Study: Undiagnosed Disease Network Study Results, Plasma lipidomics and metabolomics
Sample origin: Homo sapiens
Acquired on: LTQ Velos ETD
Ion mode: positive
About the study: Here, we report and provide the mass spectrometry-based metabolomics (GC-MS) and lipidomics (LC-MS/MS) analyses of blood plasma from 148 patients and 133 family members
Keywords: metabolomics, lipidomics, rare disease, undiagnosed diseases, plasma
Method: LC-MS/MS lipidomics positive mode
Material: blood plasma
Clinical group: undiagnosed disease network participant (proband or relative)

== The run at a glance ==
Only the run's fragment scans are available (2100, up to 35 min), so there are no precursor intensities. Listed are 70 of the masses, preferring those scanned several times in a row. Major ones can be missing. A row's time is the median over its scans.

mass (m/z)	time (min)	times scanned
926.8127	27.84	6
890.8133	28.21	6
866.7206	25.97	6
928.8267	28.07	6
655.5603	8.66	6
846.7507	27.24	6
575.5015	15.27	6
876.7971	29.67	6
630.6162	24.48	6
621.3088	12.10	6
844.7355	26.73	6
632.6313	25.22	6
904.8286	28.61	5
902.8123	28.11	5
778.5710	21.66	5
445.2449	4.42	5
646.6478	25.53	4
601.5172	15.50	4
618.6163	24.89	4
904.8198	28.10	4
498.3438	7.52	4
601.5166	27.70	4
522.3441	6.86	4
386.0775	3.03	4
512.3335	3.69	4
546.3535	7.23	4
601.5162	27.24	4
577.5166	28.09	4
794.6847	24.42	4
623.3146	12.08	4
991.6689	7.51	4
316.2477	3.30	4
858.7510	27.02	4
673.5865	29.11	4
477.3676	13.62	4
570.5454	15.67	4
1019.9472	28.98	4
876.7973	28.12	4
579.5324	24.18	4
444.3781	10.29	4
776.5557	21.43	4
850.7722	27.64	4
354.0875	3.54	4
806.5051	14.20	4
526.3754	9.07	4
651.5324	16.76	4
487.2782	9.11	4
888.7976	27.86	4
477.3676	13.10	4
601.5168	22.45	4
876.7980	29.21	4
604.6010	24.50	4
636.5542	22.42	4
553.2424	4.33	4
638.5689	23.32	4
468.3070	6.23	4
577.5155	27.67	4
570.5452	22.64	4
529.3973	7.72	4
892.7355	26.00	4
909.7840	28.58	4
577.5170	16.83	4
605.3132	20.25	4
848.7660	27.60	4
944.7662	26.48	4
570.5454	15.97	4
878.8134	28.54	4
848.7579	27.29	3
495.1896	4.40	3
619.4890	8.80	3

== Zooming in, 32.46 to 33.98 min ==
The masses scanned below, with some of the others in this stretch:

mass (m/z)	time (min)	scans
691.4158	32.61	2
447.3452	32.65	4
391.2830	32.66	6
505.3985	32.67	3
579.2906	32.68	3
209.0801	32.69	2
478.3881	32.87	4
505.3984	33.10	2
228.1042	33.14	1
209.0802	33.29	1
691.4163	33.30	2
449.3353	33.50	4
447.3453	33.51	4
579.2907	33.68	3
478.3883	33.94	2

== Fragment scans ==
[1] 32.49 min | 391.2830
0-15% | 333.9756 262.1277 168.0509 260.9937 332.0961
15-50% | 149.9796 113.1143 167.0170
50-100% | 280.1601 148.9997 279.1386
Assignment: Ion formula probably C24H39O4+. This scan alone may not settle the call. Much of the strong signal is not assigned to this ion.

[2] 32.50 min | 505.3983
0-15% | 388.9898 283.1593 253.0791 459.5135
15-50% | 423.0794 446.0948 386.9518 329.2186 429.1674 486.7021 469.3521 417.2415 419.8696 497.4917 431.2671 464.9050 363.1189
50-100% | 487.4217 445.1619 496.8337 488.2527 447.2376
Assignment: Ion formula probably C30H53N2O4+. This scan alone may not settle the call. Much of the strong signal is not assigned to this ion.

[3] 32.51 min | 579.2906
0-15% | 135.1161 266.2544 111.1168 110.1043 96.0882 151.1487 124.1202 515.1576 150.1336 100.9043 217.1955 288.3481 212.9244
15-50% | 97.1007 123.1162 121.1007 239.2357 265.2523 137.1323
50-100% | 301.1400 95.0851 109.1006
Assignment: Ion formula probably C32H44NaO8+. This ion alone may not settle the call.
Annotated peaks:
301.1400: C16H22NaO4+
265.2523: C18H33O+
239.2357: C16H31O+
217.1955: C16H25+
151.1487: C11H19+
137.1323: C10H17+
135.1161: C10H15+
123.1162: C9H15+
121.1007: C9H13+
111.1168: C8H15+
109.1006: C8H13+
97.1007: C7H13+
95.0851: C7H11+

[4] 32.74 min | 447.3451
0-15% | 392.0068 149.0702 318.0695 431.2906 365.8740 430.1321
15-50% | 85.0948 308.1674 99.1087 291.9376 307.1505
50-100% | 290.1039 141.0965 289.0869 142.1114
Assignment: Ion formula probably C28H47O4+. This scan alone may not settle the call. Much of the strong signal is not assigned to this ion.

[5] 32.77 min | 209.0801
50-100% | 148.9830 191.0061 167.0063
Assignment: Ion formula probably C11H13O4+. This scan alone may not settle the call. Much of the strong signal is not assigned to this ion.

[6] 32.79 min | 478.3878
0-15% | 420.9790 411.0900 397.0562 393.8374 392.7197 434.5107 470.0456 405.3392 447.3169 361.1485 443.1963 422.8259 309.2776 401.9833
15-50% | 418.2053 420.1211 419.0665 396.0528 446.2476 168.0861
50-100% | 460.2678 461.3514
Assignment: Ion formula probably C29H52NO4+. This scan alone may not settle the call. Much of the strong signal is not assigned to this ion.

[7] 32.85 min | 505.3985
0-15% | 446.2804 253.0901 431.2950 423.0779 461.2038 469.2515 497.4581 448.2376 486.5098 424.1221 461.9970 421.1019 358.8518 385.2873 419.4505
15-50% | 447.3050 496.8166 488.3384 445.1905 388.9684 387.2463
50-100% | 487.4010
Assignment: Ion formula probably C30H53N2O4+. This scan alone may not settle the call. Much of the strong signal is not assigned to this ion.

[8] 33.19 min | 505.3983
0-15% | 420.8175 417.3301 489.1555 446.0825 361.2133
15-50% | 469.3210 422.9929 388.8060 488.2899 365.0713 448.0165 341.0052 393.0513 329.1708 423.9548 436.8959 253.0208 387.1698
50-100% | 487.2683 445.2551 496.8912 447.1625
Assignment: Ion formula probably C30H53N2O4+. This scan alone may not settle the call. Much of the strong signal is not assigned to this ion.

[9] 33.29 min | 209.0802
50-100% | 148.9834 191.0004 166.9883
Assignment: Ion formula probably C11H13O4+. This scan alone may not settle the call. Much of the strong signal is not assigned to this ion.

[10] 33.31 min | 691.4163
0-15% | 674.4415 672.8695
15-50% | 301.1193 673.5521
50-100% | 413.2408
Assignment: Ion formula probably C40H60NaO8+. This scan alone may not settle the call. Much of the strong signal is not assigned to this ion.

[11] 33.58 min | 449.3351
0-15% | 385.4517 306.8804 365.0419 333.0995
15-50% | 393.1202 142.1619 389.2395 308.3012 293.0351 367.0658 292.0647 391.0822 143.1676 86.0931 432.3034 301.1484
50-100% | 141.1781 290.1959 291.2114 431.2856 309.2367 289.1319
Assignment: Ion formula probably C26H45N2O4+. This scan alone may not settle the call. Much of the strong signal is not assigned to this ion.

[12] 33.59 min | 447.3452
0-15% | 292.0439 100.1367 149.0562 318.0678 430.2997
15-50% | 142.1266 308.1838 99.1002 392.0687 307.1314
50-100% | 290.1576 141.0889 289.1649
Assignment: Ion formula probably C28H47O4+. This scan alone may not settle the call. Much of the strong signal is not assigned to this ion.

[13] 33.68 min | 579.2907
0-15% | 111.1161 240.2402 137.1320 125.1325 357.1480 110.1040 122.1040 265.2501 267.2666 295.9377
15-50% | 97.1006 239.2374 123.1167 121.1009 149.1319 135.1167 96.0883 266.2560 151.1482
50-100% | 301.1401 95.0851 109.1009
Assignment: Ion formula probably C32H44NaO8+. This ion alone may not settle the call.
Annotated peaks:
301.1401: C16H22NaO4+
267.2666: C18H35O+
265.2501: C16H34NaO+
151.1482: C11H19+
149.1319: C11H17+
137.1320: C10H17+
135.1167: C10H15+
125.1325: C9H17+
123.1167: C9H15+
121.1009: C9H13+
111.1161: C8H15+
109.1009: C8H13+
97.1006: C7H13+
95.0851: C7H11+

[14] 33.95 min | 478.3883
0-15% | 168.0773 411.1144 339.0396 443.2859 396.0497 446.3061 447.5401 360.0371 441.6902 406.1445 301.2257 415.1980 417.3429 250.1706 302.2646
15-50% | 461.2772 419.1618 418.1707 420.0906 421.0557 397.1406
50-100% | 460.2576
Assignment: Ion formula probably C29H52NO4+. This scan alone may not settle the call. Much of the strong signal is not assigned to this ion.

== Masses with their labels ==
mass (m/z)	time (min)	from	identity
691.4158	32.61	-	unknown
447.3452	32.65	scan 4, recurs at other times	tentatively C28H47O4+ (the spectrum may be mixed) (perhaps background, or a peak's tail)
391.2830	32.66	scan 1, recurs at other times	tentatively C24H39O4+ (the spectrum may be mixed) (perhaps background, or a peak's tail)
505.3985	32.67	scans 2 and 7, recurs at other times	tentatively C30H53N2O4+ (the spectrum may be mixed) (perhaps background, or a peak's tail)
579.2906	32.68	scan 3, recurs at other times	tentatively C32H44NaO8+ (perhaps background, or a peak's tail)
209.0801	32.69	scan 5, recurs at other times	tentatively C11H13O4+ (the spectrum may be mixed) (perhaps background, or a peak's tail)
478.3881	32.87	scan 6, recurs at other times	tentatively C29H52NO4+ (the spectrum may be mixed) (perhaps background, or a peak's tail)
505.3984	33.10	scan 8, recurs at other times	tentatively C30H53N2O4+ (the spectrum may be mixed) (perhaps background, or a peak's tail)
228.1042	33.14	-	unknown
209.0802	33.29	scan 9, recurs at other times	tentatively C11H13O4+ (the spectrum may be mixed) (perhaps background, or a peak's tail)
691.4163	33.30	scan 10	tentatively C40H60NaO8+ (the spectrum may be mixed)
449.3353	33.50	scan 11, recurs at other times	tentatively C26H45N2O4+ (the spectrum may be mixed) (perhaps background, or a peak's tail)
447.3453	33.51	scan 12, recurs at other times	tentatively C28H47O4+ (the spectrum may be mixed) (perhaps background, or a peak's tail)
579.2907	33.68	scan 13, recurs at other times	tentatively C32H44NaO8+ (perhaps background, or a peak's tail)
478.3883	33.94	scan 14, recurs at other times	tentatively C29H52NO4+ (the spectrum may be mixed) (perhaps background, or a peak's tail)